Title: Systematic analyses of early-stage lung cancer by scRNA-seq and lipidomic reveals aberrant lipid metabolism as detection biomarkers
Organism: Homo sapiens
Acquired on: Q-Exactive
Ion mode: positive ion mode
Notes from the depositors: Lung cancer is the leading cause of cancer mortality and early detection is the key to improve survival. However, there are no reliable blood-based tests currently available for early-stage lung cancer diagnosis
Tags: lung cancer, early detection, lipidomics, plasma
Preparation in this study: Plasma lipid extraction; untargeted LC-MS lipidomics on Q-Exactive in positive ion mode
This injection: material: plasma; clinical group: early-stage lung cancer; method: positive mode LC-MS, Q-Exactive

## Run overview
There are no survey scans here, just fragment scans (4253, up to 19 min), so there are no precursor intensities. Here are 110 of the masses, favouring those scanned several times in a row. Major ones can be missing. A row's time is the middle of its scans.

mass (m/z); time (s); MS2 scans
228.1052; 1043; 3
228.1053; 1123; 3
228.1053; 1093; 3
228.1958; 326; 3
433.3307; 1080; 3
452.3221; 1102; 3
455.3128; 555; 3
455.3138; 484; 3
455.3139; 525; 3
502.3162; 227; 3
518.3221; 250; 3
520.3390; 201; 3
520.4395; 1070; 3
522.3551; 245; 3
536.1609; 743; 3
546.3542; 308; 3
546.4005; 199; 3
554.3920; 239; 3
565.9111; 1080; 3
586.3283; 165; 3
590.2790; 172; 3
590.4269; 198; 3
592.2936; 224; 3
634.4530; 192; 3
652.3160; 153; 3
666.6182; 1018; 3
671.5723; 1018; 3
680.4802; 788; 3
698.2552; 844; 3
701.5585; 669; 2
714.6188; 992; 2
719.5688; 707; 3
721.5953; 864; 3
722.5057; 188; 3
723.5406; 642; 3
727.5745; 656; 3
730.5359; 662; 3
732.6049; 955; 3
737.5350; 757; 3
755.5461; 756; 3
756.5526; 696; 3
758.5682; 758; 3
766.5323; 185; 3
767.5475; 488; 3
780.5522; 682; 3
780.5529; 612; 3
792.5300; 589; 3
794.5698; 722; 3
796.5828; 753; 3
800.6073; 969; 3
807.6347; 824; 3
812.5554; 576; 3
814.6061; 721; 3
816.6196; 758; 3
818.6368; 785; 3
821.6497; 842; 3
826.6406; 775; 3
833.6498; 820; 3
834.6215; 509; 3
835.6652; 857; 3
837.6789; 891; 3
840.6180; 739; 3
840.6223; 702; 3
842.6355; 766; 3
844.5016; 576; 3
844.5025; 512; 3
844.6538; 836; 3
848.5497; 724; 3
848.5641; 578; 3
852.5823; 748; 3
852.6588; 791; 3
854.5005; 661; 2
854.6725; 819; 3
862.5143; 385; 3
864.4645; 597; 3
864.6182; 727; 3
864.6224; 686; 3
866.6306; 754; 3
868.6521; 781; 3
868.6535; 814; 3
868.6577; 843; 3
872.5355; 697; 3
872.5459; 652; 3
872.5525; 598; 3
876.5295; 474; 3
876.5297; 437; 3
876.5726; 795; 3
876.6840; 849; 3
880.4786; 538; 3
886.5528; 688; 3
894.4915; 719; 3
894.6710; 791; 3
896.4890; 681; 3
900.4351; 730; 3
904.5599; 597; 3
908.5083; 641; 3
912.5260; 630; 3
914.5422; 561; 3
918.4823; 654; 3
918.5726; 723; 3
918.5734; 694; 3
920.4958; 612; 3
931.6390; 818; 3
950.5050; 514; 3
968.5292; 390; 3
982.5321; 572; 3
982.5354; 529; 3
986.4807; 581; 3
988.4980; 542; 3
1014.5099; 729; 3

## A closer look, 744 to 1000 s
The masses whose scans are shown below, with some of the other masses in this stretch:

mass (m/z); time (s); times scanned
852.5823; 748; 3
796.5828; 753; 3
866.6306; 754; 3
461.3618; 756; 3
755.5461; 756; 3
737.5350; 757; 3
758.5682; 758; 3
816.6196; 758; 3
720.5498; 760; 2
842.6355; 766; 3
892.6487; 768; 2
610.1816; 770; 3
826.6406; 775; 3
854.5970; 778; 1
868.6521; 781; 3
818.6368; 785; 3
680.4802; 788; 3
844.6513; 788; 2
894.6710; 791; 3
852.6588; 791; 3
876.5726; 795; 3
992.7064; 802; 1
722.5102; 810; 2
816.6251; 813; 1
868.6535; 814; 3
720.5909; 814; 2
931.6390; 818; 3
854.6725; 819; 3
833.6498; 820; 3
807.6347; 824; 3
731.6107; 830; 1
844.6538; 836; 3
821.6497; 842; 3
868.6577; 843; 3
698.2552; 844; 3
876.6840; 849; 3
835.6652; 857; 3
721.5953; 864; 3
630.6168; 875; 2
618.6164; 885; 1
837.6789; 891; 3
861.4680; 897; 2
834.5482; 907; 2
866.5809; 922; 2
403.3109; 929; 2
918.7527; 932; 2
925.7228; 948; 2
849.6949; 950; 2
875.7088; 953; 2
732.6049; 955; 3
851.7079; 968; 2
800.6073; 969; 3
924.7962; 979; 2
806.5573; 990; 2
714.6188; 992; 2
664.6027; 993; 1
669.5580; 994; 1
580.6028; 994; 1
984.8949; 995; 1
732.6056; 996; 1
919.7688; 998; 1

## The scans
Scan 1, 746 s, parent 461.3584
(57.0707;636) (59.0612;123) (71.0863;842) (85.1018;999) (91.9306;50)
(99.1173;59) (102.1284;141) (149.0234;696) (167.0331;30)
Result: Tentatively CC(C)CCCCCCCCOC(=O)c1ccccc1C(=O)OCCCCCCCC(C)C or a related isomer (C29H48O4, [M+H]+).
Peak formulas, by exact mass: 57.0707: C4H9+; 71.0863: C5H11+; 85.1018: C6H13+; 99.1173: C7H15+; 149.0234: C8H5O3+
Chance of each structure for C29H48O4 [M+H]+: CC(C)CCCCCCCCOC(=O)c1ccccc1C(=O)OCCCCCCCC(C)C, p=11%; 1-O-decyl 2-O-undecyl benzene-1,2-dicarboxylate, CCCCCCCCCCCOC(=O)c1ccccc1C(=O)OCCCCCCCCCC, p=8%; CC(C)CCCCCCCCCCOC(=O)c1ccccc1C(=O)OCCCCCC(C)C, p=5%; 1-O-decyl 2-O-(9-methyldecyl) benzene-1,2-dicarboxylate, CCCCCCCCCCOC(=O)c1ccccc1C(=O)OCCCCCCCCC(C)C, p=4%; 2-O-(8-methylnonyl) 1-O-undecyl benzene-1,2-dicarboxylate, CCCCCCCCCCCOC(=O)c1ccccc1C(=O)OCCCCCCCC(C)C, p=3%; none of these, p=69%

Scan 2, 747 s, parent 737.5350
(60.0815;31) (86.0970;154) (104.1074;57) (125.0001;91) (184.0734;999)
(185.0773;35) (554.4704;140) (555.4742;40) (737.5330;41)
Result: Low-mass fragments fit 104.1074 C5H14NO+, 86.0970 C5H12N+.

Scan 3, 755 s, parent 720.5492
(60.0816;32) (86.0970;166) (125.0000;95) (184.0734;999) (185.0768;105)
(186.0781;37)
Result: The ion is C39H79NO8P+.
Peak formulas, by exact mass: 86.0970: C5H12N+; 125.0000: C2H6O4P+; 184.0734: C5H15NO4P+

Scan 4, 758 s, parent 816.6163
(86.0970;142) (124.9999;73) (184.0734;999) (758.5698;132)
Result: Ion formula probably C45H87NO9P+.
Peak formulas, by exact mass: 86.0970: C5H12N+; 124.9999: C2H6O4P+; 184.0734: C5H15NO4P+; 758.5698: C42H81NO8P+ loss of C3H6O

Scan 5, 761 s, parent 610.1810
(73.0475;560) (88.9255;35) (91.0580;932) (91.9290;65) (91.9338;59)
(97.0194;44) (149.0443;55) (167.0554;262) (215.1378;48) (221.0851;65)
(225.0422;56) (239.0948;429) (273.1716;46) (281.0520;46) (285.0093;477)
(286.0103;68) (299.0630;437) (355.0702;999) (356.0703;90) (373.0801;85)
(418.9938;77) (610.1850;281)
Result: Reads as siloxane background ion.

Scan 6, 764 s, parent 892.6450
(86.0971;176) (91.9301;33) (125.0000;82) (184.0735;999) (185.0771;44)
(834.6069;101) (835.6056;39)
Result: Ion formula probably C51H91NO9P+.
Peak formulas, by exact mass: 86.0971: C5H12N+; 125.0000: C2H6O4P+; 184.0735: C5H15NO4P+; 834.6069: C48H85NO8P+ loss of C3H6O

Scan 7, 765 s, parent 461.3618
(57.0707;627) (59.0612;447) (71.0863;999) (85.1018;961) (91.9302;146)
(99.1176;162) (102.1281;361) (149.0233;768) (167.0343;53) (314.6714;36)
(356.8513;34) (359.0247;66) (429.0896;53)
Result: Tentatively CC(C)CCCCCCCCOC(=O)c1ccccc1C(=O)OCCCCCCCC(C)C or a related isomer (C29H48O4, [M+H]+).
Peak formulas, by exact mass: 57.0707: C4H9+; 71.0863: C5H11+; 85.1018: C6H13+; 99.1176: C7H15+; 149.0233: C8H5O3+; 167.0343: C8H7O4+
Chance of each structure for C29H48O4 [M+H]+: CC(C)CCCCCCCCOC(=O)c1ccccc1C(=O)OCCCCCCCC(C)C, p=10%; 1-O-decyl 2-O-undecyl benzene-1,2-dicarboxylate, CCCCCCCCCCCOC(=O)c1ccccc1C(=O)OCCCCCCCCCC, p=8%; CC(C)CCCCCCCCCCOC(=O)c1ccccc1C(=O)OCCCCCC(C)C, p=5%; 1-O-decyl 2-O-(9-methyldecyl) benzene-1,2-dicarboxylate, CCCCCCCCCCOC(=O)c1ccccc1C(=O)OCCCCCCCCC(C)C, p=4%; 2-O-(8-methylnonyl) 1-O-undecyl benzene-1,2-dicarboxylate, CCCCCCCCCCCOC(=O)c1ccccc1C(=O)OCCCCCCCC(C)C, p=3%; none of these, p=70%

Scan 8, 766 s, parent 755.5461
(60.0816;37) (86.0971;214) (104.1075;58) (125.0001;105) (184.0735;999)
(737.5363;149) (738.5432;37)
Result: Precursor loses H2O to 737.5363. Low-mass fragments fit 104.1075 C5H14NO+, 86.0971 C5H12N+. Tentative formulas, best first: C47H71N4O4+ 0.10.

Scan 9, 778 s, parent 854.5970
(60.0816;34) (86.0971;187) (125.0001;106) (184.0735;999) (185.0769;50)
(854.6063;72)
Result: Ion formula probably C45H86NNaO10P+. This ion alone may not settle the call.
Peak formulas, by exact mass: 86.0971: C5H12N+

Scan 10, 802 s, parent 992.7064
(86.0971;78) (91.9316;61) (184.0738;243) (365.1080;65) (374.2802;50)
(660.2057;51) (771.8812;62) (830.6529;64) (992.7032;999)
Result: Precursor loses C6H10O5 to 830.6529. Low-mass fragments fit 86.0971 C5H12N+.

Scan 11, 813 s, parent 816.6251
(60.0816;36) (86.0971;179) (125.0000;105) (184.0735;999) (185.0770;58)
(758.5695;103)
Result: Ion formula probably C47H88NNaO6P+. This ion alone may not settle the call.
Peak formulas, by exact mass: 86.0971: C5H12N+

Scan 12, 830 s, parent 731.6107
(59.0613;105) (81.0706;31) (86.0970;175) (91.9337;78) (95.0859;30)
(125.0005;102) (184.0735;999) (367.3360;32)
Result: The ion is C41H84N2O6P+.
Peak formulas, by exact mass: 59.0613: C2H7N2+; 86.0970: C5H12N+; 125.0005: C2H6O4P+; 184.0735: C5H15NO4P+

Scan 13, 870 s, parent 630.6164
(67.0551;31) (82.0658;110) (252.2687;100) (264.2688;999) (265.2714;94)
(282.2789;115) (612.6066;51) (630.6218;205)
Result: [M+H-H2O]+ of Cer 18:1;O2/24:1, C42H81NO3 (rule-based lipid annotation).
Peak formulas, by exact mass: 82.0658: C5H8N+; 252.2687: C17H34N+; 264.2688: C18H34N+; 282.2789: C18H36NO+; 612.6066: C42H78NO+ loss of H2O; 630.6218: C42H80NO2+ (precursor)

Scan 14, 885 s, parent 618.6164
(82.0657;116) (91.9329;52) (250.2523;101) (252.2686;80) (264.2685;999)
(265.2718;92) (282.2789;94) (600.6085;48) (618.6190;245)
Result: The fragments point to ceramide: Cer 18:1;O2/23:0, C41H81NO3, [M+H-H2O]+.
Peak formulas, by exact mass: 82.0657: C5H8N+; 250.2523: C17H32N+; 252.2686: C17H34N+; 264.2685: C18H34N+; 282.2789: C18H36NO+; 600.6085: C41H78NO+ loss of H2O; 618.6190: C41H80NO2+ (precursor)

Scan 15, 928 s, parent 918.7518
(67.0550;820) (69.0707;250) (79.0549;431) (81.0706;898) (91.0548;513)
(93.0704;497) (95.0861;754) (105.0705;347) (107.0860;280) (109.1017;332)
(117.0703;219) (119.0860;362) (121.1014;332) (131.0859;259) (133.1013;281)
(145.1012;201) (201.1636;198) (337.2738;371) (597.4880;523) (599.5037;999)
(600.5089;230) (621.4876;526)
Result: triacylglycerol; TG 56:9; C59H96O6; [M+NH4]+.
Peak formulas, by exact mass: 67.0550: C5H7+; 69.0707: C5H9+; 79.0549: C6H7+; 81.0706: C6H9+; 91.0548: C7H7+; 93.0704: C7H9+; 95.0861: C7H11+; 105.0705: C8H9+; 107.0860: C8H11+; 109.1017: C8H13+; 117.0703: C9H9+; 119.0860: C9H11+; 121.1014: C9H13+; 131.0859: C10H11+; 133.1013: C10H13+; 145.1012: C11H13+; 201.1636: C15H21+; 337.2738: C21H37O3+; 597.4880: C39H65O4+; 599.5037: C39H67O4+; 621.4876: C41H65O4+

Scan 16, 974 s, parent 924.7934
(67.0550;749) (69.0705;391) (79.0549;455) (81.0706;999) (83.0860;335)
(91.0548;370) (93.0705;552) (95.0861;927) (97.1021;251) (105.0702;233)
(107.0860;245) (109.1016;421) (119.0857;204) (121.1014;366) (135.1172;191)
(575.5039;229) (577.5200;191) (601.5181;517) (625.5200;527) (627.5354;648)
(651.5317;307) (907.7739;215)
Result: Ion formula probably C59H106NO6+.
Peak formulas, by exact mass: 67.0550: C5H7+; 69.0705: C5H9+; 79.0549: C6H7+; 81.0706: C6H9+; 83.0860: C6H11+; 91.0548: C7H7+; 93.0705: C7H9+; 95.0861: C7H11+; 97.1021: C7H13+; 105.0702: C8H9+; 107.0860: C8H11+; 109.1016: C8H13+; 119.0857: C9H11+; 121.1014: C9H13+; 135.1172: C10H15+; 575.5039: C37H67O4+; 577.5200: C37H69O4+; 601.5181: C39H69O4+; 625.5200: C41H69O4+; 627.5354: C41H71O4+; 651.5317: C43H71O4+; 907.7739: C59H103O6+ loss of NH3

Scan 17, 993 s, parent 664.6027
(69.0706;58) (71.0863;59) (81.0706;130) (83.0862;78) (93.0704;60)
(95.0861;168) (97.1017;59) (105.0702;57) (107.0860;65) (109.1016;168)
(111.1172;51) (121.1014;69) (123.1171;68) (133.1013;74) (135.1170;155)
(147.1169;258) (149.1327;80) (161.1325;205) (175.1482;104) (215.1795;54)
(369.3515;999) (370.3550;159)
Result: Fragments are those of a cholesteryl ester. Mass fits CE 18:3, C45H74O2, as [M+NH4]+.
Peak formulas, by exact mass: 69.0706: C5H9+; 71.0863: C5H11+; 81.0706: C6H9+; 83.0862: C6H11+; 93.0704: C7H9+; 95.0861: C7H11+; 97.1017: C7H13+; 105.0702: C8H9+; 107.0860: C8H11+; 109.1016: C8H13+; 111.1172: C8H15+; 121.1014: C9H13+; 123.1171: C9H15+; 133.1013: C10H13+; 135.1170: C10H15+; 147.1169: C11H15+; 149.1327: C11H17+; 161.1325: C12H17+; 175.1482: C13H19+; 215.1795: C16H23+; 369.3515: C27H45+

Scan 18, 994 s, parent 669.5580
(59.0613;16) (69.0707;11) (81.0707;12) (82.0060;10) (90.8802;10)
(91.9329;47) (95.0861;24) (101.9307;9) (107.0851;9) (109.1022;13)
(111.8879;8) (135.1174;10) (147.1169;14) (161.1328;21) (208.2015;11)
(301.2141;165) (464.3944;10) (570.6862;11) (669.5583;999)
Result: Comes out with scan 17, and the two masses fit one molecule, C45H74O2, as [M+NH4]+ there and [M+Na]+ here. Probably CE 18:3, C45H74O2, as [M+Na]+.
Peak formulas, by exact mass: 69.0707: C5H9+; 81.0707: C6H9+; 95.0861: C7H11+; 107.0851: C8H11+; 109.1022: C8H13+; 135.1174: C10H15+; 147.1169: C11H15+; 161.1328: C12H17+; 301.2141: C18H30NaO2+; 669.5583: C45H74NaO2+ (precursor)

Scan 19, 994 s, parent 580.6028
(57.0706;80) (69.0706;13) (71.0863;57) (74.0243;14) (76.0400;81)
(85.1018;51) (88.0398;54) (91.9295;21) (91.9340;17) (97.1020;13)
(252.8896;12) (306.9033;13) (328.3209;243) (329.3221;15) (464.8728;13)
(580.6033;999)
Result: Ion formula probably C38H78NO2+.
Peak formulas, by exact mass: 57.0706: C4H9+; 69.0706: C5H9+; 71.0863: C5H11+; 74.0243: C2H4NO2+; 76.0400: C2H6NO2+; 85.1018: C6H13+; 88.0398: C3H6NO2+; 97.1020: C7H13+; 328.3209: C20H42NO2+; 580.6033: C38H78NO2+ (precursor)

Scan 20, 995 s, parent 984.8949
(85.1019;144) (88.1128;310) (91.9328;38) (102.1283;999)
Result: Ion formula probably C63H118NO6+.
Peak formulas, by exact mass: 85.1019: C6H13+

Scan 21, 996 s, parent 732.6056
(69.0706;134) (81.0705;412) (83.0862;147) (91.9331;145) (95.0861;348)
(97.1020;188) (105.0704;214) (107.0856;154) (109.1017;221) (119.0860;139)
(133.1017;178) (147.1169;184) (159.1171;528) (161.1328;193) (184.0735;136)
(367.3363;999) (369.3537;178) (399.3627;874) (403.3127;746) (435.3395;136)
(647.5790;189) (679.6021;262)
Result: Low-mass fragments fit 133.1017 C10H13+, 119.0860 C9H11+, 109.1017 C8H13+, 105.0704 C8H9+, 97.1020 C7H13+, 95.0861 C7H11+, 83.0862 C6H11+, 81.0705 C6H9+, 69.0706 C5H9+.

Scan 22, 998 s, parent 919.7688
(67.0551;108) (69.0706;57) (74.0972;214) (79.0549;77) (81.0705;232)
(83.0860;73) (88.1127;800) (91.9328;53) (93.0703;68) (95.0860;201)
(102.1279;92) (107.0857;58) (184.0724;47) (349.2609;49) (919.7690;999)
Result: Ion formula probably C58H104NaO6+. This ion alone may not settle the call.

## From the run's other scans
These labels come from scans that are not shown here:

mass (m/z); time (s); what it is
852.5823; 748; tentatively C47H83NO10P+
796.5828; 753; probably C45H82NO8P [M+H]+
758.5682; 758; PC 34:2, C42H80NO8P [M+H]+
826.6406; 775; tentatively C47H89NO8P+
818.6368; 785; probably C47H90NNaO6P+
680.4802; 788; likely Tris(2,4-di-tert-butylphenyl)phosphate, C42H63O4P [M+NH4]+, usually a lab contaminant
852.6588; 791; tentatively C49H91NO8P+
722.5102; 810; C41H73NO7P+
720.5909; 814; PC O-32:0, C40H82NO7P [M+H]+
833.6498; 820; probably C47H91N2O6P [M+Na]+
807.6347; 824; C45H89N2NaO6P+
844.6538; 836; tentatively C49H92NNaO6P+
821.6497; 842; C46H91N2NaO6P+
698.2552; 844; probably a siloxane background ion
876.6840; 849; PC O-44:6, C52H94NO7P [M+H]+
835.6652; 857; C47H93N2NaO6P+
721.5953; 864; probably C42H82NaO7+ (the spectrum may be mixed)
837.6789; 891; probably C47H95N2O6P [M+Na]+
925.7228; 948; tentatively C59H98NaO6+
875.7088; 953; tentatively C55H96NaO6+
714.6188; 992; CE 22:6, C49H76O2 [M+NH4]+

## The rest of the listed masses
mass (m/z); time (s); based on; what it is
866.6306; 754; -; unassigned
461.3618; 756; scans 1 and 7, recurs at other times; tentatively CC(C)CCCCCCCCOC(=O)c1ccccc1C(=O)OCCCCCCCC(C)C or an isomer, C29H48O4 [M+H]+, usually a lab contaminant (perhaps background, or a peak's tail)
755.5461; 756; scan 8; unassigned
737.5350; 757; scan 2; unassigned
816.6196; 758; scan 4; tentatively C45H87NO9P+
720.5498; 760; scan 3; C39H79NO8P+
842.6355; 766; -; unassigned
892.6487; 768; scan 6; tentatively C51H91NO9P+
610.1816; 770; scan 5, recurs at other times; probably a siloxane background ion (perhaps background, or a peak's tail)
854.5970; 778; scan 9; tentatively C45H86NNaO10P+
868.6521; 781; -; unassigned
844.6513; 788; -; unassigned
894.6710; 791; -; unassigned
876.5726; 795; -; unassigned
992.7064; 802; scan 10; unassigned
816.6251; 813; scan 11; tentatively C47H88NNaO6P+
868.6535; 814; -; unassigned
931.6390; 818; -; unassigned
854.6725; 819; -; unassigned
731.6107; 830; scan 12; C41H84N2O6P+
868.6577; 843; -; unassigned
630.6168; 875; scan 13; Cer 18:1;O2/24:1, C42H81NO3 [M+H-H2O]+
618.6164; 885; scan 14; Cer 18:1;O2/23:0, C41H81NO3 [M+H-H2O]+
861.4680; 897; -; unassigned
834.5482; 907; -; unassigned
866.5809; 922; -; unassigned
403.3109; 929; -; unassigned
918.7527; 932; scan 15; TG 56:9, C59H96O6 [M+NH4]+
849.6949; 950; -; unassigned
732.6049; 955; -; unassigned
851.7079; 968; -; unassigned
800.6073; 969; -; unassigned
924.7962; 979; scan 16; tentatively C59H106NO6+
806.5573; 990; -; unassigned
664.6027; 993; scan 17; CE 18:3, C45H74O2 [M+NH4]+
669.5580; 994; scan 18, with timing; probably [M+Na]+ of the molecule that gives 664.6027 (CE 18:3)
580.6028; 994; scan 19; tentatively C38H78NO2+
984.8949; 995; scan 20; tentatively C63H118NO6+
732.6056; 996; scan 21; unassigned
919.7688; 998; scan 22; tentatively C58H104NaO6+

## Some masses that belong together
- At 993 s, 2 masses probably come from one molecule, CE 18:3 (C45H74O2): 664.6027 [M+NH4]+ and 669.5580 [M+Na]+.